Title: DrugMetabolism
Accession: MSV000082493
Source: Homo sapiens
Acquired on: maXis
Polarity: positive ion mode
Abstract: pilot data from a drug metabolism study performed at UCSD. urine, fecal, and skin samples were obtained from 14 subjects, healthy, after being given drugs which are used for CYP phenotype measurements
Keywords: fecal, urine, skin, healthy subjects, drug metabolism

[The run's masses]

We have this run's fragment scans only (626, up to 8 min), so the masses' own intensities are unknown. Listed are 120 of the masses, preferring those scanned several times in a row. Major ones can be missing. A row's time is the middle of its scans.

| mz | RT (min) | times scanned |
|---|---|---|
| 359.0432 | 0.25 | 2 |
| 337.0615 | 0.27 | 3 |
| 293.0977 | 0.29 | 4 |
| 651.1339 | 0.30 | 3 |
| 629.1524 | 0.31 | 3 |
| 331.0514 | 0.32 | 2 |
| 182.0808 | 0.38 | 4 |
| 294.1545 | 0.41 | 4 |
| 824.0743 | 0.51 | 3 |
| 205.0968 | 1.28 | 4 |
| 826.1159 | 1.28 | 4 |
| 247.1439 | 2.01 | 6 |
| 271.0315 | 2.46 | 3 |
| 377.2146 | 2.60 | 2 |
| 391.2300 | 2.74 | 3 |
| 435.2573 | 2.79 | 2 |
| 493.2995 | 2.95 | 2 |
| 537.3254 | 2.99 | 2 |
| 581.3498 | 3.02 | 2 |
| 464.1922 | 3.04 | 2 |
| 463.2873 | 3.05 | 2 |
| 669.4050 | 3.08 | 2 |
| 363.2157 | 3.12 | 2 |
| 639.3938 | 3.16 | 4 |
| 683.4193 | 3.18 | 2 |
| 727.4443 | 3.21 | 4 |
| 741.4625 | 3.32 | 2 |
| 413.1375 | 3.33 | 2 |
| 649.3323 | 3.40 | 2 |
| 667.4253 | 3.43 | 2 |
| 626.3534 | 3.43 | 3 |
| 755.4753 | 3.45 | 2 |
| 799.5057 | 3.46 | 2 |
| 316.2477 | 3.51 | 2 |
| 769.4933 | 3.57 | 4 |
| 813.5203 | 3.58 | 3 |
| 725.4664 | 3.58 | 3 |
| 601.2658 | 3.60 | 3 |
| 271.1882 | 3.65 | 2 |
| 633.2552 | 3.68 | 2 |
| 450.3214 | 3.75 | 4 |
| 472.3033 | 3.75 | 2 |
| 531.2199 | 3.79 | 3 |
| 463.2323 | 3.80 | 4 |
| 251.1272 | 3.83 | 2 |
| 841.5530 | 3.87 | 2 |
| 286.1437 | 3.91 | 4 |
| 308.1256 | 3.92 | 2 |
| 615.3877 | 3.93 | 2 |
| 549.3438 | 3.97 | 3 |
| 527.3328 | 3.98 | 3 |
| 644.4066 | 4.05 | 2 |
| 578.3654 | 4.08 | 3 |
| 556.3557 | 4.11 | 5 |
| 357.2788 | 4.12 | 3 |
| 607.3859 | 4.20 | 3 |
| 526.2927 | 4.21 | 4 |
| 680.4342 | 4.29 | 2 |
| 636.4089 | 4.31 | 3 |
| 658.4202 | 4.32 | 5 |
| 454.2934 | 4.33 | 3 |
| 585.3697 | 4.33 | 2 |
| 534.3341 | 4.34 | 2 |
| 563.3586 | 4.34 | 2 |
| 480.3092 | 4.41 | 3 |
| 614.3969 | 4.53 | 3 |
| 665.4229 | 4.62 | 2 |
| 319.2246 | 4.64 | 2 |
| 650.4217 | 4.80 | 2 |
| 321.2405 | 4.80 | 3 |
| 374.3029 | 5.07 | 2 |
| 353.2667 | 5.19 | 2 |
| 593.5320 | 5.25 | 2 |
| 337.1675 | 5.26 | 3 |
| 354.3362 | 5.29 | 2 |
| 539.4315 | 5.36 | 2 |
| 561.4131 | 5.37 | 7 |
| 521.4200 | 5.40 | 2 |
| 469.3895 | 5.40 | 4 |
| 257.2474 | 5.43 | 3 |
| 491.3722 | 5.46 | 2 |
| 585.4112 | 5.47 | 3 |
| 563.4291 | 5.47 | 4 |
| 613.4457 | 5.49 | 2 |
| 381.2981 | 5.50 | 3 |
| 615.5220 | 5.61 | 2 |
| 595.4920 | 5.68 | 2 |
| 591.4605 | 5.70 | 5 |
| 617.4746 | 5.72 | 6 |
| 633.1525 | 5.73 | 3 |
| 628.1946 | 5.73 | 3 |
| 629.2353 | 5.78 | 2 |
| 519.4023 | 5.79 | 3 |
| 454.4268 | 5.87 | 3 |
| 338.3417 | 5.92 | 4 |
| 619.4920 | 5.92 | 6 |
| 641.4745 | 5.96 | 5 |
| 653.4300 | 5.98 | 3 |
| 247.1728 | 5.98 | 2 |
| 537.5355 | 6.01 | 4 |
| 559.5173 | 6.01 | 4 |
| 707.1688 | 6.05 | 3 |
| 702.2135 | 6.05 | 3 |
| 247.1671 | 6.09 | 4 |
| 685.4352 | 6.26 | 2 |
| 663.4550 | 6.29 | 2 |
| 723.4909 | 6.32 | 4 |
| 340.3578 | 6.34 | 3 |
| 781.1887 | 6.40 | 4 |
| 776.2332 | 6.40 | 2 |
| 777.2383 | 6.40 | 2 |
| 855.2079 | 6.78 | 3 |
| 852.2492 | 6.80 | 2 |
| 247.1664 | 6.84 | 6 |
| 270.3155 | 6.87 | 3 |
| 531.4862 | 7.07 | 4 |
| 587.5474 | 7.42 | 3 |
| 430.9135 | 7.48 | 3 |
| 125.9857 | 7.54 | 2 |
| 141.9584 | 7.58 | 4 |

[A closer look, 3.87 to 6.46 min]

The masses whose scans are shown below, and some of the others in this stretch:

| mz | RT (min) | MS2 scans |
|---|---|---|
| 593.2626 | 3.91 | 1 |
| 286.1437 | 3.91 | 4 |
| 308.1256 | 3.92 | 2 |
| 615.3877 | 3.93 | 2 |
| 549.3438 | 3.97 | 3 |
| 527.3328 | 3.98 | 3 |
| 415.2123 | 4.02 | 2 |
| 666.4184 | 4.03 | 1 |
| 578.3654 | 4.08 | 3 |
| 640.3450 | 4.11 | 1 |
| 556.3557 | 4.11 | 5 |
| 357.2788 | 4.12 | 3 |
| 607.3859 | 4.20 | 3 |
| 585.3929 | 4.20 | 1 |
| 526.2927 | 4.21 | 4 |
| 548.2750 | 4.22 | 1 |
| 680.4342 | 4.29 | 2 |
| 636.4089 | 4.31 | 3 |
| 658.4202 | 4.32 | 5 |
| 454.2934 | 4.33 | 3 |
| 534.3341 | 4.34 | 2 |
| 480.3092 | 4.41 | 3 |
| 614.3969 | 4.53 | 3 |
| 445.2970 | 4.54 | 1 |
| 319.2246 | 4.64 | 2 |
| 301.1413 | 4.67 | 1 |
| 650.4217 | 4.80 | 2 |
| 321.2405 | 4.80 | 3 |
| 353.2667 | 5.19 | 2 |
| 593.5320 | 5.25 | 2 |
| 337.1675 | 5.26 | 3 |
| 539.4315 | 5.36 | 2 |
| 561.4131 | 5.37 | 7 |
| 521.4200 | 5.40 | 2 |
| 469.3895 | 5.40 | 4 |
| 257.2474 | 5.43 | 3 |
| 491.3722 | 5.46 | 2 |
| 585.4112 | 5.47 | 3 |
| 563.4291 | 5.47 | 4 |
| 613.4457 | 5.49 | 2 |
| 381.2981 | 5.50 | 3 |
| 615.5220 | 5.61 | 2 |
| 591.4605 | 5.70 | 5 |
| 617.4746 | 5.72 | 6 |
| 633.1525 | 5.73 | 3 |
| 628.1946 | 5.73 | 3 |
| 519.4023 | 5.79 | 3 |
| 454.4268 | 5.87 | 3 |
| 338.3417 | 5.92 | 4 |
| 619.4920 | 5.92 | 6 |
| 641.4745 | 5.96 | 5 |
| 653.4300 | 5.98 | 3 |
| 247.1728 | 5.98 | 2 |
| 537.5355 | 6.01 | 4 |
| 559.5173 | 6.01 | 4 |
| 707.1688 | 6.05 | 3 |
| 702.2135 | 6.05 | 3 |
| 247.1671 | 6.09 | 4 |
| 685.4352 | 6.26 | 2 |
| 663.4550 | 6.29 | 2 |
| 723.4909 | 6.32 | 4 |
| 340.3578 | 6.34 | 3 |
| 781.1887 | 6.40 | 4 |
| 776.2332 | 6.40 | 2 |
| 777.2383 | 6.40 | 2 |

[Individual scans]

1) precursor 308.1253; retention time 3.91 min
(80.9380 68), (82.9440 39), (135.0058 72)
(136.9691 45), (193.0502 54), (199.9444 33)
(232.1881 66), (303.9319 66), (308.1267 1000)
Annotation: The ion is C17H19NNaO3+. Another ion of the same compound would help confirm this.

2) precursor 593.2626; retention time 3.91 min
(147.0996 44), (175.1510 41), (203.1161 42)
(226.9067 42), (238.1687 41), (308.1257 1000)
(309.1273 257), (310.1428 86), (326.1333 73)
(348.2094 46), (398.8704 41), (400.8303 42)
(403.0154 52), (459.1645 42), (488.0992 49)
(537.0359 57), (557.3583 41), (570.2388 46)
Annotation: The ion is C34H38N2NaO6+. A better scan would help confirm this.
Annotated peaks: m/z 147.0996 C7H15O3+; m/z 326.1333 C17H21NNaO4+; m/z 459.1645 C28H24N2NaO3+ (C6H14O3 lost)

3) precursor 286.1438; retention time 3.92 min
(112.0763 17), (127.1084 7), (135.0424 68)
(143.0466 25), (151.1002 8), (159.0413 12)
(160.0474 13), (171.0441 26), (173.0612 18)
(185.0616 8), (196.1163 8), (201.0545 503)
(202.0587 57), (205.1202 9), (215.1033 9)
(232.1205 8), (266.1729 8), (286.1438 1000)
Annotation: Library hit: Piperine; C17H19NO3; [M+H]+; O=C(C=CC=Cc1ccc2c(c1)OCO2)N1CCCCC1. (Alkaloids and derivatives).
Annotated peaks: m/z 112.0763 C6H10NO+ (C11H10O2 lost); m/z 135.0424 C8H7O2+ (C9H13NO lost); m/z 171.0441 C11H7O2+ (C6H13NO lost); m/z 201.0545 C12H9O3+ (C5H11N lost); m/z 286.1438 C17H20NO3+ (precursor)

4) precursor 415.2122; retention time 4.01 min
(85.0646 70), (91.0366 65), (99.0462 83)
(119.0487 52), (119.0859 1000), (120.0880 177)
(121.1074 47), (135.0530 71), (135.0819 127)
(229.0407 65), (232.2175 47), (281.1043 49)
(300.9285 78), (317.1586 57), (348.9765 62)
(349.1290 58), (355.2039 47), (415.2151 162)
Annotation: Ion C24H31O6+, likely [M+H]+ of C24H30O6; structure open.
Annotated peaks: m/z 85.0646 C5H9O+; m/z 119.0487 C8H7O+; m/z 119.0859 C9H11+

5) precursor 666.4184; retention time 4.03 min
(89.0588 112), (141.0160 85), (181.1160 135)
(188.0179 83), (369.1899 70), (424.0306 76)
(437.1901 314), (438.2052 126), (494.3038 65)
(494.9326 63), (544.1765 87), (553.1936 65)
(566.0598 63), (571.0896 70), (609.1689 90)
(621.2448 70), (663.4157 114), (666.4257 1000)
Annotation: Low-mass fragments fit 89.0588 C4H9O2+. Formula: undetermined. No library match.

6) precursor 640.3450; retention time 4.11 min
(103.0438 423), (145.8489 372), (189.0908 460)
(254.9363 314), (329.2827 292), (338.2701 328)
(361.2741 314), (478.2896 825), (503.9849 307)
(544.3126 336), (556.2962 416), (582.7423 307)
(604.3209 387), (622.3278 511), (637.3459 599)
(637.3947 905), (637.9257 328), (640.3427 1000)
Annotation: The ion is C29H55NO12P+. A better scan would help confirm this.

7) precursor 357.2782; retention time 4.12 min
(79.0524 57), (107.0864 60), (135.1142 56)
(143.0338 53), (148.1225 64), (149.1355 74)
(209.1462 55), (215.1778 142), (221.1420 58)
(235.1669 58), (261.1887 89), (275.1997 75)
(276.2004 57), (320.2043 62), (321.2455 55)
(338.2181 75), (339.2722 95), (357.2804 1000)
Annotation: Ion formula probably C24H37O2+.

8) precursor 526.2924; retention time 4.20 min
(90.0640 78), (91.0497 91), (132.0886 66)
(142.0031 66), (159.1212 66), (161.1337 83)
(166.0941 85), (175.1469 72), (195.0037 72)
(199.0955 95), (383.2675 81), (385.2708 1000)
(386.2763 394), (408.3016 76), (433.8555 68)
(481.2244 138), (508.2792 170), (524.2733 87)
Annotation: [M+H]+ of LPE 22:6, C27H44NO7P (rule-based lipid annotation).
Annotated peaks: m/z 175.1469 C13H19+; m/z 195.0037 C5H8O6P+; m/z 199.0955 C10H15O4+; m/z 383.2675 C22H40O3P+ (C5H5NO4 lost); m/z 508.2792 C27H43NO6P+ (H2O lost)

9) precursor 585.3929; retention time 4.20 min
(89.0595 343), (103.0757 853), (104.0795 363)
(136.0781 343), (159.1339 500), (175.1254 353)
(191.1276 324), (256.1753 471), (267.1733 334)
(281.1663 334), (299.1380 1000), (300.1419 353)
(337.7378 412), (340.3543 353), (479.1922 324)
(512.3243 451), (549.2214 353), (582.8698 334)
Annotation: Low-mass fragments fit 89.0595 C4H9O2+. Formula: undetermined. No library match.

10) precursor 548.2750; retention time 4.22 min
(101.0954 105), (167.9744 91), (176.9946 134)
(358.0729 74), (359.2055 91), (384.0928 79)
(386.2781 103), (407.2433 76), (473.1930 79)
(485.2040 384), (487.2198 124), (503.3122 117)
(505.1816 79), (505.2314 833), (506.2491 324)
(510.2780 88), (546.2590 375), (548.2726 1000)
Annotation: Elutes with scan 8, and together they fit one molecule, C27H44NO7P, as [M+H]+ there and [M+Na]+ here. Tentatively the lipid LPE 22:6 (C27H44NO7P, [M+Na]+). A better scan would help confirm this.
Annotated peaks: m/z 101.0954 C6H13O+; m/z 487.2198 C25H37NaO6P+ (C2H7NO lost); m/z 505.2314 C25H39NaO7P+ (C2H5N lost); m/z 548.2726 C27H44NNaO7P+ (precursor)

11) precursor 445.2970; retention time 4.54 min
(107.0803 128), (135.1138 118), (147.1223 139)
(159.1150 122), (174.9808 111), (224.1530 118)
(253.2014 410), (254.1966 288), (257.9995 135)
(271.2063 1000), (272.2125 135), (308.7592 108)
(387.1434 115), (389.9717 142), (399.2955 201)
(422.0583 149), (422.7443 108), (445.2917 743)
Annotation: The ion is C27H41O5+. A better scan would help confirm this.

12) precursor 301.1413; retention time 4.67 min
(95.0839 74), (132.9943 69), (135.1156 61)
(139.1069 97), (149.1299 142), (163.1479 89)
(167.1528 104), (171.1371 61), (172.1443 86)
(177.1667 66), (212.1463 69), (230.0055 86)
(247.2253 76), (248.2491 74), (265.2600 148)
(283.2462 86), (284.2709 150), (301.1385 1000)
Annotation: Ion formula probably C16H22NaO4+. A better scan would help confirm this.

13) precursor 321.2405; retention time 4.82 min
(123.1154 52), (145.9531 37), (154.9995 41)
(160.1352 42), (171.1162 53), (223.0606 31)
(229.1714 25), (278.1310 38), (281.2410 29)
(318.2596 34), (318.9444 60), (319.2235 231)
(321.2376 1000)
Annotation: Ion formula probably C20H33O3+. A better scan would help confirm this.

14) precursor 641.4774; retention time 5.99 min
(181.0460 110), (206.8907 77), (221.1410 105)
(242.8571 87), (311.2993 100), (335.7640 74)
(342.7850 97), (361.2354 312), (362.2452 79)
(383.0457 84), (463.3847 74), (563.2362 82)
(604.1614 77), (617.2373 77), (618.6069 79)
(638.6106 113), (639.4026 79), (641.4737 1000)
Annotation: Ion formula probably C40H65O6+. A better scan would help confirm this.

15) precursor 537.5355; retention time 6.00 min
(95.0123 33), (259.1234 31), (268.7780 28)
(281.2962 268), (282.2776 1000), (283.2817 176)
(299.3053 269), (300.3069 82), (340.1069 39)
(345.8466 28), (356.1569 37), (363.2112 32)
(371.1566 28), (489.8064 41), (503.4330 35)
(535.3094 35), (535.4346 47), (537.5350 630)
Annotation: [M+H]+ of C34H68N2O2; a weak lead is N-[2-(hexadecanoylamino)ethyl]hexadecanamide, CCCCCCCCCCCCCCCC(=O)NCCNC(=O)CCCCCCCCCCCCCCC or something close to it. Class: Fatty Acyls. A better scan would help confirm this.
Annotated peaks: m/z 281.2962 C18H37N2+; m/z 282.2776 C18H36NO+; m/z 299.3053 C18H39N2O+; m/z 537.5350 C34H69N2O2+ (precursor)

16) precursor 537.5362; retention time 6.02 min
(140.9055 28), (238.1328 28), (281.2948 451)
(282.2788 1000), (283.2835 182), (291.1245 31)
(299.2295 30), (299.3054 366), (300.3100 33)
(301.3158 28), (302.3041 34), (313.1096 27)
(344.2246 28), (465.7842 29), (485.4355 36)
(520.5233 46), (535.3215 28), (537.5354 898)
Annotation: [M+H]+ of C34H68N2O2; a weak lead is N-[2-(hexadecanoylamino)ethyl]hexadecanamide, CCCCCCCCCCCCCCCC(=O)NCCNC(=O)CCCCCCCCCCCCCCC or something close to it. Class: Fatty Acyls.
Annotated peaks: m/z 281.2948 C18H37N2+; m/z 282.2788 C18H36NO+; m/z 299.3054 C18H39N2O+; m/z 537.5354 C34H69N2O2+ (precursor)

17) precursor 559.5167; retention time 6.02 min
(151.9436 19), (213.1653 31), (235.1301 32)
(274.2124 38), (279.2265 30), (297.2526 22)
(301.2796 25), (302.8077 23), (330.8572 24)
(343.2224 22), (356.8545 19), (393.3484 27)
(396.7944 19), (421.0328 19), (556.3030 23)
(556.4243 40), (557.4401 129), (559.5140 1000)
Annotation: Comes out with scan 15, and together they fit one molecule, C34H68N2O2, as [M+H]+ there and [M+Na]+ here. So this ion is probably C34H68N2NaO2+.

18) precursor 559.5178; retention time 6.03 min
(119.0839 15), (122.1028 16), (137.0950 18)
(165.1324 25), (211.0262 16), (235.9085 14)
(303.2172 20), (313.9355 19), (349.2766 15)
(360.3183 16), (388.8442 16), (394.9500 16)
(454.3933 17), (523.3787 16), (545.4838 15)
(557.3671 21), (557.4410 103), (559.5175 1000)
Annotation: Comes out with scan 15, and the two masses fit one molecule, C34H68N2O2, as [M+H]+ there and [M+Na]+ here. The ion is then C34H68N2NaO2+.

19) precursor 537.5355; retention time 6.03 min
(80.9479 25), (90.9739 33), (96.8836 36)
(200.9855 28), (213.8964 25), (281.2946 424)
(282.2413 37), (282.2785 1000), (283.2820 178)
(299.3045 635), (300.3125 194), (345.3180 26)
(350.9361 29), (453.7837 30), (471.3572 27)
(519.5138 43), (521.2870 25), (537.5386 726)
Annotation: [M+H]+ of C34H68N2O2; a weak lead is N-[2-(hexadecanoylamino)ethyl]hexadecanamide, CCCCCCCCCCCCCCCC(=O)NCCNC(=O)CCCCCCCCCCCCCCC or something close to it.
Annotated peaks: m/z 281.2946 C18H37N2+; m/z 282.2785 C18H36NO+; m/z 299.3045 C18H39N2O+; m/z 537.5386 C34H69N2O2+ (precursor)

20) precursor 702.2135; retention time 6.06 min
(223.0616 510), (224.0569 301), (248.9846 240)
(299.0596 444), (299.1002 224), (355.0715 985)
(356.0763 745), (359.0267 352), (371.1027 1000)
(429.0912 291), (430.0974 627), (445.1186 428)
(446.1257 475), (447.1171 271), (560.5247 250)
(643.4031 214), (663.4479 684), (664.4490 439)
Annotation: Likely siloxane background ion. A better scan would help confirm this.

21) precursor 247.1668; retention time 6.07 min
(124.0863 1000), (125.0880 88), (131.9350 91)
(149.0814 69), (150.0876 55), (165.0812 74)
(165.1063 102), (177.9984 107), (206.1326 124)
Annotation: Ion formula probably C12H19N6+. A better scan would help confirm this.
Annotated peaks: m/z 124.0863 C6H10N3+ (C6H9N3 lost); m/z 149.0814 C7H9N4+ (C5H10N2 lost)

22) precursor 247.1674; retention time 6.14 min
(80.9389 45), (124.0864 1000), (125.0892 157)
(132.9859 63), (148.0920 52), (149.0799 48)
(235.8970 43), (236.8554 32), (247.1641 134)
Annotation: Ion formula probably C12H19N6+. A better scan would help confirm this.
Annotated peaks: m/z 124.0864 C6H10N3+ (C6H9N3 lost); m/z 149.0799 C7H9N4+ (C5H10N2 lost); m/z 247.1641 C12H19N6+ (precursor)

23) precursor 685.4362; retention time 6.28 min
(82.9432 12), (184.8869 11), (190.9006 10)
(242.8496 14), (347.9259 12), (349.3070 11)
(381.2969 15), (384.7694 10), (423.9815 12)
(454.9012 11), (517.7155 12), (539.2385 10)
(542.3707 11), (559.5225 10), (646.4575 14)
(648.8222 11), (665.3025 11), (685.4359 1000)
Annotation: The ion is C42H63NaO4P+. Another ion of the same compound would help confirm this.

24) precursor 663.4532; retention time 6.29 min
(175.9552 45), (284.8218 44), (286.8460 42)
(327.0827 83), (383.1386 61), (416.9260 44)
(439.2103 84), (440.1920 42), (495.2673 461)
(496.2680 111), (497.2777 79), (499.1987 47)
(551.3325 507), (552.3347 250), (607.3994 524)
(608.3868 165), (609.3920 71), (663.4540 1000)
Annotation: Likely Tris(2,4-di-tert-butylphenyl)phosphate, CC(C)(C)c1ccc(OP(=O)(Oc2ccc(C(C)(C)C)cc2C(C)(C)C)Oc2ccc(C(C)(C)C)cc2C(C)(C)C)c(C(C)(C)C)c1 (C42H63O4P, [M+H]+).

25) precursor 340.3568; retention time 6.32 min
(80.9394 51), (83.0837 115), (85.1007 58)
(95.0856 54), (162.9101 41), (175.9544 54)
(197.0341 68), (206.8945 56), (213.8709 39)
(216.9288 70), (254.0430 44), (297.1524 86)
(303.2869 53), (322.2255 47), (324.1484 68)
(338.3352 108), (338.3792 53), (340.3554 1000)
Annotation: Ion formula probably C22H46NO+. A better scan would help confirm this.

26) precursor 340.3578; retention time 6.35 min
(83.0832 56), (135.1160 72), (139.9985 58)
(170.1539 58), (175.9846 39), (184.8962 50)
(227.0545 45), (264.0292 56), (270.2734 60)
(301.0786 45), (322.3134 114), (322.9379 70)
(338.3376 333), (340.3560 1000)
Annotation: Ion formula probably C22H46NO+. A better scan would help confirm this.

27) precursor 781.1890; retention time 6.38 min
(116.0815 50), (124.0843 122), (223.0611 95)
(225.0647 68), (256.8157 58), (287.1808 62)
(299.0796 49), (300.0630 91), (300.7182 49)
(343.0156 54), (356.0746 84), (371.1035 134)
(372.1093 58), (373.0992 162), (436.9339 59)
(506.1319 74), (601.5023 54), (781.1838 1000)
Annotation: Formula: undetermined. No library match.

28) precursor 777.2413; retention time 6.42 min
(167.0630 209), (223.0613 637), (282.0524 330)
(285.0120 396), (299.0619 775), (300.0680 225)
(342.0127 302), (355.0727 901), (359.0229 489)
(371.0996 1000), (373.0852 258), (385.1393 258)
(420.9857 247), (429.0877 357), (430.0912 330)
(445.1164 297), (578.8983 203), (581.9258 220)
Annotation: Likely siloxane background ion. A better scan would help confirm this.

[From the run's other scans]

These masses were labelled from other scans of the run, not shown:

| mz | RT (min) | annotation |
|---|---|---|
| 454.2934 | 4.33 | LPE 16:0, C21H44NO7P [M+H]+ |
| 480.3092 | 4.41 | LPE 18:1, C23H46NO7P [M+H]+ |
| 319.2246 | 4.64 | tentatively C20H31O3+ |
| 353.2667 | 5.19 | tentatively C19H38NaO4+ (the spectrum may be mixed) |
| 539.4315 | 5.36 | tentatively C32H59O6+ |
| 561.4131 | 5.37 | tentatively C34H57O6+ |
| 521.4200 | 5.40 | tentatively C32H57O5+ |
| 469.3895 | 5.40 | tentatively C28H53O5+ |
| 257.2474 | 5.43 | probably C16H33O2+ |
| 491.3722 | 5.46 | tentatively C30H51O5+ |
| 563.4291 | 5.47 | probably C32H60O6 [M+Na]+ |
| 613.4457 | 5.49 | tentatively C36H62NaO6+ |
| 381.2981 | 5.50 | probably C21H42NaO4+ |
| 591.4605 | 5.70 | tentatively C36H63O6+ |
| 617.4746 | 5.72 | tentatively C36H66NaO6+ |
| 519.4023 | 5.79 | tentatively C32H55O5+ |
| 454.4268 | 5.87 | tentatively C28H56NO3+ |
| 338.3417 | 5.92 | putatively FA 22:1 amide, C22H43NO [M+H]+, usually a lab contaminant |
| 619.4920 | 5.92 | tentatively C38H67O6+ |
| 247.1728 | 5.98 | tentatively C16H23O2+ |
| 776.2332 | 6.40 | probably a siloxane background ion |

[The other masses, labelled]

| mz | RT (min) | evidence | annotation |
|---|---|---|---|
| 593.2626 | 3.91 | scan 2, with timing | probably [2M+Na]+ of the molecule that gives 286.1437 (putatively Piperine) |
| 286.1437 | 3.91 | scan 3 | putatively Piperine, C17H19NO3 [M+H]+ |
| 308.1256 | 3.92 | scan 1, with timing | probably [M+Na]+ of the molecule that gives 286.1437 (putatively Piperine) |
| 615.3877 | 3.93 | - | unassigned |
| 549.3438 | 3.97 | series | probably a PEG-type polymer or detergent, in a series with steps of C2H4O |
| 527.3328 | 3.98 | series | probably a PEG-type polymer or detergent, in a series with steps of C2H4O |
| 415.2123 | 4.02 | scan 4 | probably C24H30O6 [M+H]+ |
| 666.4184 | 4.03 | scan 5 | unassigned |
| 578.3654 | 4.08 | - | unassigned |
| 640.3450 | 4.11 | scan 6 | probably C29H55NO12P+ |
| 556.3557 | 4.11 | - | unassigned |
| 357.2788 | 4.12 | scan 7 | tentatively C24H37O2+ |
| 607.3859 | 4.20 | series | probably a PEG-type polymer or detergent, in a series with steps of C2H4O |
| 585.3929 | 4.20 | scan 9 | unassigned |
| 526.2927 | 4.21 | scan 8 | LPE 22:6, C27H44NO7P [M+H]+ |
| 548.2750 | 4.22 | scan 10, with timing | probably [M+Na]+ of the molecule that gives 526.2927 (LPE 22:6) |
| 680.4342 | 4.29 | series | probably a PEG-type polymer or detergent, in a series with steps of C2H4O |
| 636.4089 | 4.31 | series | probably a PEG-type polymer or detergent, in a series with steps of C2H4O |
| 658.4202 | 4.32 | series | probably a PEG-type polymer or detergent, in a series with steps of C2H4O |
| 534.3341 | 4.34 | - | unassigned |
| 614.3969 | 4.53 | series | probably a PEG-type polymer or detergent, in a series with steps of C2H4O |
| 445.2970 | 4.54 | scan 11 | probably C27H41O5+ |
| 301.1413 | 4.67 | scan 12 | tentatively C16H22NaO4+ |
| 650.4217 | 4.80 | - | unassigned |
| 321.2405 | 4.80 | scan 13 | tentatively C20H33O3+ |
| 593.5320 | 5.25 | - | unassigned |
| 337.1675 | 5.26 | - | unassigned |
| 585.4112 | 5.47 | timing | probably [M+2Na-H]+ of the molecule that gives 563.4291 (C32H60O6) |
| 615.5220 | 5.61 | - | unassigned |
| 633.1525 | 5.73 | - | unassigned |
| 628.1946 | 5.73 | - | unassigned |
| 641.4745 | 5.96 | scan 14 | tentatively C40H65O6+ |
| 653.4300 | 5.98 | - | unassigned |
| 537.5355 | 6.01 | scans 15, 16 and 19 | tentatively N-[2-(hexadecanoylamino)ethyl]hexadecanamide or an isomer, C34H68N2O2 [M+H]+, usually a lab contaminant |
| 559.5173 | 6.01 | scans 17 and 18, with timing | probably [M+Na]+ of the molecule that gives 537.5355 (tentatively N-[2-(hexadecanoylamino)ethyl]hexadecanamide or an isomer), usually a lab contaminant |
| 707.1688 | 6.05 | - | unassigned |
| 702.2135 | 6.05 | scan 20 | probably a siloxane background ion |
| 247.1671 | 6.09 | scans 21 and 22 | tentatively C12H19N6+ |
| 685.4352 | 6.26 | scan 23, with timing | probably [M+Na]+ of the molecule that gives 663.4550 (likely Tris(2,4-di-tert-butylphenyl)phosphate), usually a lab contaminant |
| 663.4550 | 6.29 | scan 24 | likely Tris(2,4-di-tert-butylphenyl)phosphate, C42H63O4P [M+H]+, usually a lab contaminant |
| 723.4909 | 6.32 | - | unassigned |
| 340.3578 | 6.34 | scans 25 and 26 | tentatively C22H46NO+ |
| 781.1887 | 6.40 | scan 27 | unassigned |
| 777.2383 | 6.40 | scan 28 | probably a siloxane background ion |

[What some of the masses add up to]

- At 3.91 min, 3 masses probably come from one molecule, putatively Piperine (C17H19NO3): 286.1437 [M+H]+, 308.1256 [M+Na]+ and 593.2626 [2M+Na]+.
- At 4.21 min, 2 masses probably come from one molecule, LPE 22:6 (C27H44NO7P): 526.2927 [M+H]+ and 548.2750 [M+Na]+.
- At 5.47 min, 2 masses probably come from one molecule, C32H60O6: 563.4291 [M+Na]+ and 585.4112 [M+2Na-H]+.
- At 6.01 min, 2 masses probably come from one molecule, tentatively N-[2-(hexadecanoylamino)ethyl]hexadecanamide or an isomer (C34H68N2O2), usually a lab contaminant: 537.5355 [M+H]+ and 559.5173 [M+Na]+.
- At 6.29 min, 2 masses probably come from one molecule, likely Tris(2,4-di-tert-butylphenyl)phosphate (C42H63O4P), usually a lab contaminant: 663.4550 [M+H]+ and 685.4352 [M+Na]+.